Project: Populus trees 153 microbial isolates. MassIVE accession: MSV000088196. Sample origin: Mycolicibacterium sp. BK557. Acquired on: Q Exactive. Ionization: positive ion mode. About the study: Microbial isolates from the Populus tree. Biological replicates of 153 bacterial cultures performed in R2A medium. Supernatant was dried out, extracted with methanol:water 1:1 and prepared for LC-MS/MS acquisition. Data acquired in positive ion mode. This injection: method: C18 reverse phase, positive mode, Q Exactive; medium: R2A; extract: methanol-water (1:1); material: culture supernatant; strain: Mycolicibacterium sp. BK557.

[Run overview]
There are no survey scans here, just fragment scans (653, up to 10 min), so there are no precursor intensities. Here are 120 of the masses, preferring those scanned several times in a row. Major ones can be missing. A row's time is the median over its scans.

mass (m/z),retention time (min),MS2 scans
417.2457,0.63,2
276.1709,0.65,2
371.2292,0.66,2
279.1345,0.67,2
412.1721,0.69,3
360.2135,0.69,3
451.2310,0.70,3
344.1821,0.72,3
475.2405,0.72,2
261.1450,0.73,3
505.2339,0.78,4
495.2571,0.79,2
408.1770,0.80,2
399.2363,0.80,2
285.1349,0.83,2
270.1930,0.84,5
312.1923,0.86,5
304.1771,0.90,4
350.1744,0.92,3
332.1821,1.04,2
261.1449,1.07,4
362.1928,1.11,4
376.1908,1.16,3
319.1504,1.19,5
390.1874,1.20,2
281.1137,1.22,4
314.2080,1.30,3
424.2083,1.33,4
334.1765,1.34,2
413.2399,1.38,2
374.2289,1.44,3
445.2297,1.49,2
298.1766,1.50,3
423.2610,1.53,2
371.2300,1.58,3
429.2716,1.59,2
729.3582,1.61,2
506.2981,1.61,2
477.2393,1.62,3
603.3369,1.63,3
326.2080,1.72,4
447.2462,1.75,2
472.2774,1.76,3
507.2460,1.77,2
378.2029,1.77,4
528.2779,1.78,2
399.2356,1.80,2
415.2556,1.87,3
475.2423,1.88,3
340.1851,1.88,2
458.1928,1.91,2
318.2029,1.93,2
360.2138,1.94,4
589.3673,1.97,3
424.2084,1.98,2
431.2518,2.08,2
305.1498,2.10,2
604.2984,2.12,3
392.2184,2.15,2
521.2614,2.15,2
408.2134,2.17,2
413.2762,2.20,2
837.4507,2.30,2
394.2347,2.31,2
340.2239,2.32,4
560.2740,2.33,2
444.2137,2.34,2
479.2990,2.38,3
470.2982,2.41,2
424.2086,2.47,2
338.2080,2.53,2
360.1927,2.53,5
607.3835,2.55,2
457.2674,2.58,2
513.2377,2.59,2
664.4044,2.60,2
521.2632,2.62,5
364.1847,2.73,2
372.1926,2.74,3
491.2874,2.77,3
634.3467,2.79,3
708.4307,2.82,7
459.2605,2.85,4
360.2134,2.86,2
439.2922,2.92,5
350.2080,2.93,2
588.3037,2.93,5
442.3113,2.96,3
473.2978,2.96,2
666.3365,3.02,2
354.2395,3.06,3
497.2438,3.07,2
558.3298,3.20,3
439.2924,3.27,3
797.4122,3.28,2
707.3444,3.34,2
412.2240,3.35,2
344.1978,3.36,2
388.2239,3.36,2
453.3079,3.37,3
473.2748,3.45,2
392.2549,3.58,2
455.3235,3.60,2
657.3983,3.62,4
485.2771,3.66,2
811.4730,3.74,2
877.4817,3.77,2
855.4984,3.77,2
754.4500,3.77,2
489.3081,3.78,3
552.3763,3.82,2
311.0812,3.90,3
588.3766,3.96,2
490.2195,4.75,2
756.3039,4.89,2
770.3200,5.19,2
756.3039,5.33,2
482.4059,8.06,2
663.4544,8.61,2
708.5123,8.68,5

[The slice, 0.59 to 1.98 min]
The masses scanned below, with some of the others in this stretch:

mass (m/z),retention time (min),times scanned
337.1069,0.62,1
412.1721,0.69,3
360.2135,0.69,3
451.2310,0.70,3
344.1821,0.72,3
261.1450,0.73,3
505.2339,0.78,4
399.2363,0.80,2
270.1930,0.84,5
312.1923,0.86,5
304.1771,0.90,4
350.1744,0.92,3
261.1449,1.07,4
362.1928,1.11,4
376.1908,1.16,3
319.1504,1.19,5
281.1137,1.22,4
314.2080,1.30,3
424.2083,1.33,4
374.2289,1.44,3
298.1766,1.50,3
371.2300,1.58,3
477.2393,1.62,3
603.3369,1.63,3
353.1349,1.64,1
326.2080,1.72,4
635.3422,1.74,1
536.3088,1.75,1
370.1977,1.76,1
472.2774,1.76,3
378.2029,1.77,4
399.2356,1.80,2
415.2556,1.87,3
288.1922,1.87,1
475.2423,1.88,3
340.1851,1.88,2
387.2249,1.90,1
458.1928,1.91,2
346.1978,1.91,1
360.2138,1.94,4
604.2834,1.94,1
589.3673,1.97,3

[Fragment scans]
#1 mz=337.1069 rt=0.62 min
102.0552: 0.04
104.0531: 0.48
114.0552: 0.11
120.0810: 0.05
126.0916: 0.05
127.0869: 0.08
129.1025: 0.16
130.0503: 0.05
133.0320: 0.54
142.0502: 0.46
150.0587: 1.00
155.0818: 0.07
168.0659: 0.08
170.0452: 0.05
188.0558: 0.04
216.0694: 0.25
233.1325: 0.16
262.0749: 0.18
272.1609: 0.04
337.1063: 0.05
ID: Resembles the [M+H]+ spectrum of gamma-Glutamylmethionine (CSCCC(NC(=O)CCC(N)C(=O)O)C(=O)O, m/z 279.1009); the precursor differs by +C2H2O2. Likely C12H20N2O7S, observed as [M+H]+. The scaffold is a hypothesis.
Fragment ions:
  102.0552 C4H8NO2+
  104.0531 C4H10NS+
  114.0552 C5H8NO2+
  130.0503 C5H8NO3+
  133.0320 C5H9O2S+
  142.0502 C6H8NO3+ (C6H13NO4S lost)
  150.0587 C5H12NO2S+ (C7H9NO5 lost)
  168.0659 C8H10NO3+ (C4H11NO4S lost)
  188.0558 C7H10NO5+ (C5H11NO2S lost)
  216.0694 C9H14NO3S+ (C3H7NO4 lost)
  262.0749 C10H16NO5S+ (C2H5NO2 lost)
  337.1063 precursor

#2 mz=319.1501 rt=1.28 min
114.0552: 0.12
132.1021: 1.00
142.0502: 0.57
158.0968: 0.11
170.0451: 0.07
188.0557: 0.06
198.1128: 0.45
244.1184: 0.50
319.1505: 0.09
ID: C13H23N2O7+; most likely C13H22N2O7 as [M+H]+. No structure assigned. Likely class: Carboxylic acids and derivatives.
Fragment ions:
  114.0552 C5H8NO2+
  132.1021 C6H14NO2+ (C7H9NO5 lost)
  142.0502 C6H8NO3+ (C7H15NO4 lost)
  158.0968 C11H12N+
  170.0451 C7H8NO4+ (C6H15NO3 lost)
  188.0557 C7H10NO5+ (C6H13NO2 lost)
  198.1128 C10H16NO3+ (C3H7NO4 lost)
  244.1184 C11H18NO5+ (C2H5NO2 lost)
  319.1505 precursor

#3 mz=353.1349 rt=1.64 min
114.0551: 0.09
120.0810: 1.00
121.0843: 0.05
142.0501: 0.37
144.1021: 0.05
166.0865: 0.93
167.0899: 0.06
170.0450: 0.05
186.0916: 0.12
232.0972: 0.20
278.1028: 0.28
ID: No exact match. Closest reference: Glutamylphenylalanine, NC(CCC(=O)NC(Cc1ccccc1)C(=O)O)C(=O)O ([M+H]+ 295.1288), shifted by +58.0055 (+C2H2O2). So [M+H]+ of C16H20N2O7. The link is tentative.
Fragment ions:
  114.0551 C5H8NO2+
  120.0810 C8H10N+
  142.0501 C6H8NO3+
  166.0865 C9H12NO2+ (C7H9NO5 lost)
  186.0916 C12H12NO+ (C4H9NO6 lost)
  232.0972 C13H14NO3+ (C3H7NO4 lost)
  278.1028 C14H16NO5+ (C2H5NO2 lost)

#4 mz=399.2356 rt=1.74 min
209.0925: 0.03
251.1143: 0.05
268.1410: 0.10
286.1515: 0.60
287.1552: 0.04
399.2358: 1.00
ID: C17H31N6O5+; most likely C17H30N6O5 as [M+H]+. No structure assigned.
Fragment ions:
  209.0925 C10H13N2O3+ (C7H18N4O2 lost)
  251.1143 C11H15N4O3+ (C6H16N2O2 lost)
  268.1410 C11H18N5O3+ (C6H13NO2 lost)
  286.1515 C11H20N5O4+ (C6H11NO lost)
  399.2358 precursor

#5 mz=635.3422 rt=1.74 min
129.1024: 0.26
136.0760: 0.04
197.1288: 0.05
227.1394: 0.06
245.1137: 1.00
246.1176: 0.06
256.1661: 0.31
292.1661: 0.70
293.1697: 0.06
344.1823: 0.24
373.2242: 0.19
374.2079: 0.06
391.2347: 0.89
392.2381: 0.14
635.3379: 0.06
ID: C30H47N6O9+; most likely C30H46N6O9 as [M+H]+. No structure assigned. Likely class: Carboxylic acids and derivatives.
Chance of each structure for C30H46N6O9 [M+H]+:
  CC(C)C(NC(=O)C(CCCCN)NC(=O)C(N)Cc1ccc(O)cc1)C(=O)N1CCCC1C(=O)NC(CCC(=O)O)C(=O)O (in silico): 0.16
  none of these: 0.84
Fragment ions:
  136.0760 C8H10NO+
  197.1288 C10H17N2O2+
  227.1394 C11H19N2O3+
  245.1137 C10H17N2O5+
  256.1661 C12H22N3O3+
  292.1661 C15H22N3O3+
  344.1823 C15H26N3O6+
  373.2242 C20H29N4O3+
  374.2079 C20H28N3O4+
  391.2347 C20H31N4O4+
  635.3379 precursor

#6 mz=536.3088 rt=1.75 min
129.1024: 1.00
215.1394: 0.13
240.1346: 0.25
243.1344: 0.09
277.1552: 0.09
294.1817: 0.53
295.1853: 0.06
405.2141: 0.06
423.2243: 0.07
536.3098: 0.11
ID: C26H42N5O7+; most likely C26H41N5O7 as [M+H]+. No structure assigned.
Fragment ions:
  215.1394 C10H19N2O3+
  240.1346 C11H18N3O3+
  243.1344 C11H19N2O4+
  277.1552 C15H21N2O3+
  294.1817 C15H24N3O3+
  405.2141 C20H29N4O5+ (C6H13NO2 lost)
  423.2243 C20H31N4O6+ (C6H11NO lost)
  536.3098 precursor

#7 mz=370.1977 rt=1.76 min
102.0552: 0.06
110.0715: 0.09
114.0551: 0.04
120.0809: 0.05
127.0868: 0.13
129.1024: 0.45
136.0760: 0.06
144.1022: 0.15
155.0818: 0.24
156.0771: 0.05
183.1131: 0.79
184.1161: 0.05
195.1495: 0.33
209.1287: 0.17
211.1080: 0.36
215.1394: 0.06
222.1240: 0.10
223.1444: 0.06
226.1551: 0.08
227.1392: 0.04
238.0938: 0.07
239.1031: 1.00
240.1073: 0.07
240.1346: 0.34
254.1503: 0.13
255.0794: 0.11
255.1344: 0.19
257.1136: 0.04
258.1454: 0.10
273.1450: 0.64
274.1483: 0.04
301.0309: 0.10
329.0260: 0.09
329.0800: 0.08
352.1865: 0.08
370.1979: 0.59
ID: C17H28N3O6+; most likely C17H27N3O6 as [M+H]+. No structure assigned.
Fragment ions:
  102.0552 C4H8NO2+
  110.0715 C5H8N3+
  114.0551 C5H8NO2+
  120.0809 C8H10N+
  127.0868 C6H11N2O+
  136.0760 C8H10NO+
  144.1022 C7H14NO2+
  155.0818 C7H11N2O2+
  156.0771 C6H10N3O2+
  183.1131 C9H15N2O2+ (C8H13NO4 lost)
  195.1495 C11H19N2O+ (C6H9NO5 lost)
  209.1287 C11H17N2O2+ (C6H11NO4 lost)
  211.1080 C10H15N2O3+ (C7H13NO3 lost)
  215.1394 C10H19N2O3+ (C7H9NO3 lost)
  222.1240 C11H16N3O2+ (C6H12O4 lost)
  223.1444 C12H19N2O2+ (C5H9NO4 lost)
  226.1551 C11H20N3O2+ (C6H8O4 lost)
  227.1392 C11H19N2O3+ (C6H9NO3 lost)
  239.1031 C11H15N2O4+ (C6H13NO2 lost)
  240.1346 C11H18N3O3+ (C6H10O3 lost)
  254.1503 C12H20N3O3+ (C5H8O3 lost)
  255.1344 C12H19N2O4+ (C5H9NO2 lost)
  257.1136 C11H17N2O5+ (C6H11NO lost)
  258.1454 C11H20N3O4+ (C6H8O2 lost)
  273.1450 C12H21N2O5+ (C5H7NO lost)
  352.1865 C17H26N3O5+ (H2O lost)
  370.1979 precursor

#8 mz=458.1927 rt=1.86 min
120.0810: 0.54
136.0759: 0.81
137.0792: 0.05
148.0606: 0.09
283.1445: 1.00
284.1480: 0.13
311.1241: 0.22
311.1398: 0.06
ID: C23H28N3O7+; most likely C23H27N3O7 as [M+H]+. No structure assigned.
Chance of each structure for C23H27N3O7 [M+H]+:
  Phe-Tyr-Glu, NC(Cc1ccccc1)C(=O)NC(Cc1ccc(O)cc1)C(=O)NC(CCC(=O)O)C(=O)O: 0.47
  Tyr-Phe-Glu, NC(Cc1ccc(O)cc1)C(=O)NC(Cc1ccccc1)C(=O)NC(CCC(=O)O)C(=O)O: 0.04
  none of these: 0.49
Fragment ions:
  120.0810 C8H10N+
  136.0759 C8H10NO+
  148.0606 C5H10NO4+
  283.1445 C17H19N2O2+ (C6H9NO5 lost)
  311.1241 C14H19N2O6+ (C9H9NO lost)
  311.1398 C18H19N2O3+ (C5H9NO4 lost)

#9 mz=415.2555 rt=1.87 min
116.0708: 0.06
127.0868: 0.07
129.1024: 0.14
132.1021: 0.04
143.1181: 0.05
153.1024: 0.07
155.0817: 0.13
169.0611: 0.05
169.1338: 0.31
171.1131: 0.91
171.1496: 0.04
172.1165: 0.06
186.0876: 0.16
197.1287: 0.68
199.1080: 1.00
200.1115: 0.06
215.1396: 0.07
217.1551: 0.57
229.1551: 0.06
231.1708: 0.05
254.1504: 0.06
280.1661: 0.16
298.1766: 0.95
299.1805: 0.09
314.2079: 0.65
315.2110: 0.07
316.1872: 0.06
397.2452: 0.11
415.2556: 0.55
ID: C19H35N4O6+; most likely C19H34N4O6 as [M+H]+. No structure assigned. Likely class: Polypeptides.
Chance of each structure for C19H34N4O6 [M+H]+:
  CC(C)C(NC(=O)C(NC(=O)C1CCCN1C(=O)C(N)C(C)O)C(C)C)C(=O)O (in silico): 0.18
  none of these: 0.82
Fragment ions:
  116.0708 C5H10NO2+
  127.0868 C6H11N2O+
  132.1021 C6H14NO2+
  143.1181 C7H15N2O+
  153.1024 C8H13N2O+
  155.0817 C7H11N2O2+
  169.0611 C7H9N2O3+
  169.1338 C9H17N2O+
  171.1131 C8H15N2O2+
  171.1496 C9H19N2O+
  186.0876 C7H12N3O3+
  197.1287 C10H17N2O2+
  199.1080 C9H15N2O3+
  215.1396 C10H19N2O3+
  217.1551 C10H21N2O3+ (C9H14N2O3 lost)
  229.1551 C11H21N2O3+ (C8H14N2O3 lost)
  231.1708 C11H23N2O3+ (C8H12N2O3 lost)
  254.1504 C12H20N3O3+ (C7H15NO3 lost)
  280.1661 C14H22N3O3+ (C5H13NO3 lost)
  298.1766 C14H24N3O4+ (C5H11NO2 lost)
  314.2079 C15H28N3O4+ (C4H7NO2 lost)
  316.1872 C14H26N3O5+ (C5H9NO lost)
  397.2452 C19H33N4O5+ (H2O lost)
  415.2556 precursor

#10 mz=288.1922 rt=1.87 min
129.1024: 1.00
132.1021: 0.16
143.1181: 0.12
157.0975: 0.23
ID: C13H26N3O4+; most likely C13H25N3O4 as [M+H]+. No structure assigned. Likely class: Carboxylic acids and derivatives.
Chance of each structure for C13H25N3O4 [M+H]+:
  Gly-Val-Leu, CC(C)CC(NC(=O)C(NC(=O)CN)C(C)C)C(=O)O: 0.32
  Gly-Val-Ile, CCC(C)C(NC(=O)C(NC(=O)CN)C(C)C)C(=O)O: 0.07
  none of these: 0.61
Fragment ions:
  132.1021 C6H14NO2+ (C7H12N2O2 lost)
  143.1181 C7H15N2O+ (C6H11NO3 lost)
  157.0975 C7H13N2O2+ (C6H13NO2 lost)

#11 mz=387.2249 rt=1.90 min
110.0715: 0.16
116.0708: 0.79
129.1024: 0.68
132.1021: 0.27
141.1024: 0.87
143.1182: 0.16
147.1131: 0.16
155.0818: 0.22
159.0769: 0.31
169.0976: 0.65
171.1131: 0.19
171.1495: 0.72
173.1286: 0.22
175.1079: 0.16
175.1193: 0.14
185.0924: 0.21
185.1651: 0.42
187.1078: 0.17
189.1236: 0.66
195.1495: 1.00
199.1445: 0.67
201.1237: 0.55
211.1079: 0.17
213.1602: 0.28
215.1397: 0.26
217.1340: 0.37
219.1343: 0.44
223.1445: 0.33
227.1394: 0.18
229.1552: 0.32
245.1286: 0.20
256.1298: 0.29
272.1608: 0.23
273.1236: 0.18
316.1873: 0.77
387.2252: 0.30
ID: C17H31N4O6+; most likely C17H30N4O6 as [M+H]+. No structure assigned.
Fragment ions:
  110.0715 C5H8N3+
  116.0708 C5H10NO2+
  132.1021 C6H14NO2+
  141.1024 C7H13N2O+
  143.1182 C7H15N2O+
  147.1131 C6H15N2O2+
  155.0818 C7H11N2O2+
  159.0769 C6H11N2O3+
  169.0976 C8H13N2O2+
  171.1131 C8H15N2O2+
  171.1495 C9H19N2O+
  173.1286 C8H17N2O2+
  175.1079 C7H15N2O3+
  175.1193 C6H15N4O2+
  185.0924 C8H13N2O3+
  185.1651 C10H21N2O+
  187.1078 C8H15N2O3+
  189.1236 C8H17N2O3+ (C9H14N2O3 lost)
  195.1495 C11H19N2O+ (C6H12N2O5 lost)
  199.1445 C10H19N2O2+ (C7H12N2O4 lost)
  201.1237 C9H17N2O3+ (C8H14N2O3 lost)
  211.1079 C10H15N2O3+ (C7H16N2O3 lost)
  213.1602 C11H21N2O2+ (C6H10N2O4 lost)
  215.1397 C10H19N2O3+ (C7H12N2O3 lost)
  219.1343 C9H19N2O4+ (C8H12N2O2 lost)
  223.1445 C12H19N2O2+ (C5H12N2O4 lost)
  227.1394 C11H19N2O3+ (C6H12N2O3 lost)
  229.1552 C11H21N2O3+ (C6H10N2O3 lost)
  245.1286 C14H17N2O2+
  256.1298 C11H18N3O4+ (C6H13NO2 lost)
  272.1608 C12H22N3O4+ (C5H9NO2 lost)
  273.1236 C15H17N2O3+
  316.1873 C14H26N3O5+ (C3H5NO lost)
  387.2252 precursor

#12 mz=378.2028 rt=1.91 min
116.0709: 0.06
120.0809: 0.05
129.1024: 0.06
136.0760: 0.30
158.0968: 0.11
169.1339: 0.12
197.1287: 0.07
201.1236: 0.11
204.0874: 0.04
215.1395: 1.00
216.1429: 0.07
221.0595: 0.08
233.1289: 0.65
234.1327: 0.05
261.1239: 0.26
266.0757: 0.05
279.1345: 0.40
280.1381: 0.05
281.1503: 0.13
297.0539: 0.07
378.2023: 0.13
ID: C19H28N3O5+; most likely C19H27N3O5 as [M+H]+. No structure assigned.
Fragment ions:
  116.0709 C5H10NO2+
  120.0809 C8H10N+
  136.0760 C8H10NO+
  158.0968 C11H12N+
  169.1339 C9H17N2O+
  197.1287 C10H17N2O2+ (C9H11NO3 lost)
  201.1236 C9H17N2O3+ (C10H11NO2 lost)
  204.0874 C8H14NO5+ (C11H14N2 lost)
  215.1395 C10H19N2O3+ (C9H9NO2 lost)
  233.1289 C13H17N2O2+ (C6H11NO3 lost)
  261.1239 C14H17N2O3+ (C5H11NO2 lost)
  279.1345 C14H19N2O4+ (C5H9NO lost)
  281.1503 C14H21N2O4+ (C5H7NO lost)
  378.2023 precursor

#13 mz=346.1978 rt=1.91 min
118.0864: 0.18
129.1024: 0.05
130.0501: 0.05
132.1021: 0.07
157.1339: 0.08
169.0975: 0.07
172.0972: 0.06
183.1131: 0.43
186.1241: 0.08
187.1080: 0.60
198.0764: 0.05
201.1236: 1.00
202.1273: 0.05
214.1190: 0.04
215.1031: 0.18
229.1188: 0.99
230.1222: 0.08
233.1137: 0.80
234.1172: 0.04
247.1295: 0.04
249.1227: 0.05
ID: C15H28N3O6+; most likely C15H27N3O6 as [M+H]+. No structure assigned.
Fragment ions:
  118.0864 C5H12NO2+
  130.0501 C5H8NO3+
  132.1021 C6H14NO2+
  157.1339 C8H17N2O+ (C7H11NO5 lost)
  169.0975 C8H13N2O2+ (C7H15NO4 lost)
  172.0972 C8H14NO3+ (C7H14N2O3 lost)
  183.1131 C9H15N2O2+ (C6H13NO4 lost)
  186.1241 C8H16N3O2+ (C7H12O4 lost)
  187.1080 C8H15N2O3+ (C7H13NO3 lost)
  198.0764 C9H12NO4+ (C6H16N2O2 lost)
  201.1236 C9H17N2O3+ (C6H11NO3 lost)
  214.1190 C9H16N3O3+ (C6H12O3 lost)
  215.1031 C9H15N2O4+ (C6H13NO2 lost)
  229.1188 C10H17N2O4+ (C5H11NO2 lost)
  233.1137 C9H17N2O5+ (C6H11NO lost)
  247.1295 C10H19N2O5+ (C5H9NO lost)
  249.1227 C13H17N2O3+

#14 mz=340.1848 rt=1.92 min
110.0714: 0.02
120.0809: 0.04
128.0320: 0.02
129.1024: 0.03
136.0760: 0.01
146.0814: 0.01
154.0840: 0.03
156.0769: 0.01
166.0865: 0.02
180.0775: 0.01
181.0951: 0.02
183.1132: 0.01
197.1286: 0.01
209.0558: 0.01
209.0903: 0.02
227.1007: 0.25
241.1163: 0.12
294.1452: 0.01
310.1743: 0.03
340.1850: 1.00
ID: C14H27N3NaO5+; most likely C14H27N3O5 as [M+Na]+. No structure assigned.
Fragment ions:
  110.0714 C5H8N3+
  120.0809 C8H10N+
  128.0320 C3H7NNaO3+
  136.0760 C8H10NO+
  146.0814 C6H12NO3+ (C8H15N2NaO2 lost)
  154.0840 C6H13NNaO2+ (C8H14N2O3 lost)
  156.0769 C6H10N3O2+ (C8H17NaO3 lost)
  166.0865 C9H12NO2+
  180.0775 C8H10N3O2+
  181.0951 C7H14N2NaO2+ (C7H13NO3 lost)
  183.1132 C9H15N2O2+ (C5H12NNaO3 lost)
  197.1286 C10H17N2O2+ (C4H10NNaO3 lost)
  209.0903 C8H14N2NaO3+ (C6H13NO2 lost)
  227.1007 C8H16N2NaO4+ (C6H11NO lost)
  241.1163 C9H18N2NaO4+ (C5H9NO lost)
  310.1743 C13H25N3NaO4+ (CH2O lost)
  340.1850 precursor

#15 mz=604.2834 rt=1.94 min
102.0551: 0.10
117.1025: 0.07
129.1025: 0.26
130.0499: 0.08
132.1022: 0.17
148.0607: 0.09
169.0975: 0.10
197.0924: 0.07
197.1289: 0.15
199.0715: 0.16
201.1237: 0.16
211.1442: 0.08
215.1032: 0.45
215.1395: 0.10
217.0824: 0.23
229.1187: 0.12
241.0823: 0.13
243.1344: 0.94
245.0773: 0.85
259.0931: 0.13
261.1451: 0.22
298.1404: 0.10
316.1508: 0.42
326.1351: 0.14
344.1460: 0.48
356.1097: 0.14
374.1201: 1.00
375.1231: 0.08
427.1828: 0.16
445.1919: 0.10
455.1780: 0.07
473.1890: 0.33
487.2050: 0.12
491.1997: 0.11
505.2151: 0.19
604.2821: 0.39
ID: C25H42N5O12+; most likely C25H41N5O12 as [M+H]+. No structure assigned.
Fragment ions:
  102.0551 C4H8NO2+
  117.1025 C5H13N2O+
  130.0499 C5H8NO3+
  132.1022 C6H14NO2+
  148.0607 C5H10NO4+
  169.0975 C8H13N2O2+
  197.0924 C9H13N2O3+
  197.1289 C10H17N2O2+
  199.0715 C8H11N2O4+
  201.1237 C9H17N2O3+
  211.1442 C11H19N2O2+
  215.1032 C9H15N2O4+
  215.1395 C10H19N2O3+
  217.0824 C8H13N2O5+
  229.1187 C10H17N2O4+
  241.0823 C10H13N2O5+
  243.1344 C11H19N2O4+
  245.0773 C9H13N2O6+
  259.0931 C10H15N2O6+
  261.1451 C11H21N2O5+
  298.1404 C13H20N3O5+
  316.1508 C13H22N3O6+
  326.1351 C14H20N3O6+
  344.1460 C14H22N3O7+
  356.1097 C14H18N3O8+
  374.1201 C14H20N3O9+
  445.1919 C18H29N4O9+ (C7H13NO3 lost)
  455.1780 C19H27N4O9+ (C6H15NO3 lost)
  473.1890 C19H29N4O10+ (C6H13NO2 lost)
  487.2050 C20H31N4O10+ (C5H11NO2 lost)
  491.1997 C19H31N4O11+ (C6H11NO lost)
  505.2151 C20H33N4O11+ (C5H9NO lost)
  604.2821 precursor

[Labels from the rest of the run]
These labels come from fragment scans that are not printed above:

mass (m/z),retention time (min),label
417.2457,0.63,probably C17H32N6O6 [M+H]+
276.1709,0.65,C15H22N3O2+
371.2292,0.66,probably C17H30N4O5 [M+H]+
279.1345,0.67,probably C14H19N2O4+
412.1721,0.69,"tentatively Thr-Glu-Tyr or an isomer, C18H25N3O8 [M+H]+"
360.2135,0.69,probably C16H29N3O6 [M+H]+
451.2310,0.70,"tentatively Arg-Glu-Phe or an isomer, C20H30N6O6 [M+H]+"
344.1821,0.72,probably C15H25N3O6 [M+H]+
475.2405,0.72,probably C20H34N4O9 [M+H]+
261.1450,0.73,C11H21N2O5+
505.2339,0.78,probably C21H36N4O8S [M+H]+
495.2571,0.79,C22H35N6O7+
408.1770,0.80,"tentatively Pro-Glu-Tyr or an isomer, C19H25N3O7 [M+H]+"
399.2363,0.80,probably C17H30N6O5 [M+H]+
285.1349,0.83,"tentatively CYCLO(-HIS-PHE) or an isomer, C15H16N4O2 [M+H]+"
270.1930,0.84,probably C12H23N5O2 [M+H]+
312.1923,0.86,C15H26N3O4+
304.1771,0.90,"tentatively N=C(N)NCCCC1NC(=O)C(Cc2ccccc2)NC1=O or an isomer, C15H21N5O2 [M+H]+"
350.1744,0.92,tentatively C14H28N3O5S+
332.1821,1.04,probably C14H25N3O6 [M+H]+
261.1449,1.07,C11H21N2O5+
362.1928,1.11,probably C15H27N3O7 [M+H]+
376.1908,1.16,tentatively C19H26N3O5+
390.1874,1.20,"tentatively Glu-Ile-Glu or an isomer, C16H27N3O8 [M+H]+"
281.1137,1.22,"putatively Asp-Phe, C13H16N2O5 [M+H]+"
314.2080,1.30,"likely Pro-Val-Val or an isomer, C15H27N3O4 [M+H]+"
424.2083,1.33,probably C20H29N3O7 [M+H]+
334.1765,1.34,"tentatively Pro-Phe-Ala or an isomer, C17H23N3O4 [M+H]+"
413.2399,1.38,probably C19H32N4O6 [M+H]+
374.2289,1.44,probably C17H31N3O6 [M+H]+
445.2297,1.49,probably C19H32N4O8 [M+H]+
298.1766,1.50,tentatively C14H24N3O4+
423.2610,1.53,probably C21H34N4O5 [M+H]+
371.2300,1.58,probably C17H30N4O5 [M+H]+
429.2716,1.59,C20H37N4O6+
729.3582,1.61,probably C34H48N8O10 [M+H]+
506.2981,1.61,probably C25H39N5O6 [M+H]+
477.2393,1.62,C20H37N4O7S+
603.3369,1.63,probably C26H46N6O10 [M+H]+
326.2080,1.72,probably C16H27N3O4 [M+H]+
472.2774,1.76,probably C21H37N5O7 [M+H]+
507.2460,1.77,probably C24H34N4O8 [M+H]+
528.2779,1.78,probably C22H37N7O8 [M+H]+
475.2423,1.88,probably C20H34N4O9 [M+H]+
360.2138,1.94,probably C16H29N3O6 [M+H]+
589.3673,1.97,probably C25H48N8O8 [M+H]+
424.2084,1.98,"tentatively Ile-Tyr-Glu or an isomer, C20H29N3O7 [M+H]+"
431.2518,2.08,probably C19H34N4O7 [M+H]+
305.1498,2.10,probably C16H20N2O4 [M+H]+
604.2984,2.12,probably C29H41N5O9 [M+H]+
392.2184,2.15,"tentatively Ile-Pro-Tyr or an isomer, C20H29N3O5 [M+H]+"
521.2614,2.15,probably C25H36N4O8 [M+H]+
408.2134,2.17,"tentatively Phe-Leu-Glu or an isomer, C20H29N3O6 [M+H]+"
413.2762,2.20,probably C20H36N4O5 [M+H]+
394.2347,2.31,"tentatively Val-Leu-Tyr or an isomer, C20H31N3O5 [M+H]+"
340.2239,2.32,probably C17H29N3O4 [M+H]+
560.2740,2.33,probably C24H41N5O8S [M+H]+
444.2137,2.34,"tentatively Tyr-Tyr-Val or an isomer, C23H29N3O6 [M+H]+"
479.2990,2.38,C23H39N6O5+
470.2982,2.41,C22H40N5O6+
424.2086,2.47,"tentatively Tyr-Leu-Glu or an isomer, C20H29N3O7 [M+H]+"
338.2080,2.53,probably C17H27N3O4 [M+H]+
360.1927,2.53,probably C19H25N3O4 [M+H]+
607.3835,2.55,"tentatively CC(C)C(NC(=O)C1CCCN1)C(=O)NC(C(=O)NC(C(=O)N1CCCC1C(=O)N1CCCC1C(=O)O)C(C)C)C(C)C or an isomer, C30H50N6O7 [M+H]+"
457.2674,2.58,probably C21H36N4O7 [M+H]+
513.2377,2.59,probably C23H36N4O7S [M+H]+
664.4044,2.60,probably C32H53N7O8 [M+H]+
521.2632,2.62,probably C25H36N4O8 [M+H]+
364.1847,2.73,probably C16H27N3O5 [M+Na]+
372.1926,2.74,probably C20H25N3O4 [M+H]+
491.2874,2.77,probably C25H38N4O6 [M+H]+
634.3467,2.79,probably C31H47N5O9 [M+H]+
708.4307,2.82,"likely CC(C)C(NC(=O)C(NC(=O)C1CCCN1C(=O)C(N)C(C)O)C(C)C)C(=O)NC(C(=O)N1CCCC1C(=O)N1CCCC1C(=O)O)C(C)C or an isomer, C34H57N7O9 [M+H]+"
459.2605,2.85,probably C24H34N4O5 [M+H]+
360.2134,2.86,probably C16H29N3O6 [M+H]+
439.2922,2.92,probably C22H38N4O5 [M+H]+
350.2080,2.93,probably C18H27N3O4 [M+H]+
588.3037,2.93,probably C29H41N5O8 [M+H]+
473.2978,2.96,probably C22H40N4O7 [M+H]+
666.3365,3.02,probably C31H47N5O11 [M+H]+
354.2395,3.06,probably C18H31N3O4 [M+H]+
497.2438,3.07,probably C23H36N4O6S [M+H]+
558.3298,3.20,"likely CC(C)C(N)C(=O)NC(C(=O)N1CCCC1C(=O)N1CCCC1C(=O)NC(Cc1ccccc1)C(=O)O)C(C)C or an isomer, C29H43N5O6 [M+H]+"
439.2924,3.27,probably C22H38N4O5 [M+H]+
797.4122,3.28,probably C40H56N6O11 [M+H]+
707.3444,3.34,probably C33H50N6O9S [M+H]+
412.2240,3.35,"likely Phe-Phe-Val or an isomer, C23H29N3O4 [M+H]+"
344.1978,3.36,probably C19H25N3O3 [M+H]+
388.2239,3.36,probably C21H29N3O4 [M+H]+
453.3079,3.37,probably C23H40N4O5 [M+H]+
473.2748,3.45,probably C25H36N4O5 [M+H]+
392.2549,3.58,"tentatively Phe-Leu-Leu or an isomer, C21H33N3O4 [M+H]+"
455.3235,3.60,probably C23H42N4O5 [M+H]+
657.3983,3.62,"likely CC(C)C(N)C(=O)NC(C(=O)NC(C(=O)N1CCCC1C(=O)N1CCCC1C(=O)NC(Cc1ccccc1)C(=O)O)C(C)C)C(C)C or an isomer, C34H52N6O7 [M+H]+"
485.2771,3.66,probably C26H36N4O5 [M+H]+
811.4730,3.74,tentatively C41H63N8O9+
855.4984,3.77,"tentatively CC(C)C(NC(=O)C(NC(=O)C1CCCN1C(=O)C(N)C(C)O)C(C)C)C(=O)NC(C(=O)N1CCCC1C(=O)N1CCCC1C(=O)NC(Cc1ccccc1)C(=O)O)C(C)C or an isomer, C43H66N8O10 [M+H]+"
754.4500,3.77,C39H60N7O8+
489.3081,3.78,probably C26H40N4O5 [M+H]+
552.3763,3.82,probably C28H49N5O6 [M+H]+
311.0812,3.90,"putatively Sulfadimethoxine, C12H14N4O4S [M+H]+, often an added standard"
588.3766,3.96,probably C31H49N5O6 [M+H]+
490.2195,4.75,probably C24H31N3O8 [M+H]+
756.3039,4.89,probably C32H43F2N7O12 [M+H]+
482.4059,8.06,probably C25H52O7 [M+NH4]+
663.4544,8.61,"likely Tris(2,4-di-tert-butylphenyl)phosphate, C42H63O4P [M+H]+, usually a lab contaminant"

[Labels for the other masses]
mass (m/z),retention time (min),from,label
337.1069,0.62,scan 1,probably C12H20N2O7S [M+H]+
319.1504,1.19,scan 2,probably C13H22N2O7 [M+H]+
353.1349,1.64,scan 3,probably C16H20N2O7 [M+H]+
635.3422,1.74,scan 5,probably C30H46N6O9 [M+H]+
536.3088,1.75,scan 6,probably C26H41N5O7 [M+H]+
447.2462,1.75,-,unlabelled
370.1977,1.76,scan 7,probably C17H27N3O6 [M+H]+
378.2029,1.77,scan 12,probably C19H27N3O5 [M+H]+
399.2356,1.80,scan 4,probably C17H30N6O5 [M+H]+
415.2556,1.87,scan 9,probably C19H34N4O6 [M+H]+
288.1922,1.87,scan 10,probably C13H25N3O4 [M+H]+
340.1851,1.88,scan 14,probably C14H27N3O5 [M+Na]+
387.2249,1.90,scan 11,probably C17H30N4O6 [M+H]+
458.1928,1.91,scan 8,probably C23H27N3O7 [M+H]+
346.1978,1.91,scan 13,probably C15H27N3O6 [M+H]+
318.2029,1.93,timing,probably [M+H]+ of the molecule that gives 340.1851 (C14H27N3O5)
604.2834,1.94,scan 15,probably C25H41N5O12 [M+H]+
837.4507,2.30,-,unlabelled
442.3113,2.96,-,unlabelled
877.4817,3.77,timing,probably [M+Na]+ of the molecule that gives 855.4984 (C43H66N8O10)
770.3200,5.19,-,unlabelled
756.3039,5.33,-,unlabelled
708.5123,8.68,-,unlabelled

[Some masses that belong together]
- At 1.88 min, 2 masses probably come from one molecule, C14H27N3O5: 340.1851 [M+Na]+ and 318.2029 [M+H]+.
- At 3.77 min, 2 masses probably come from one molecule, tentatively CC(C)C(NC(=O)C(NC(=O)C1CCCN1C(=O)C(N)C(C)O)C(C)C)C(=O)NC(C(=O)N1CCCC1C(=O)N1CCCC1C(=O)NC(Cc1ccccc1)C(=O)O)C(C)C or an isomer (C43H66N8O10): 855.4984 [M+H]+ and 877.4817 [M+Na]+.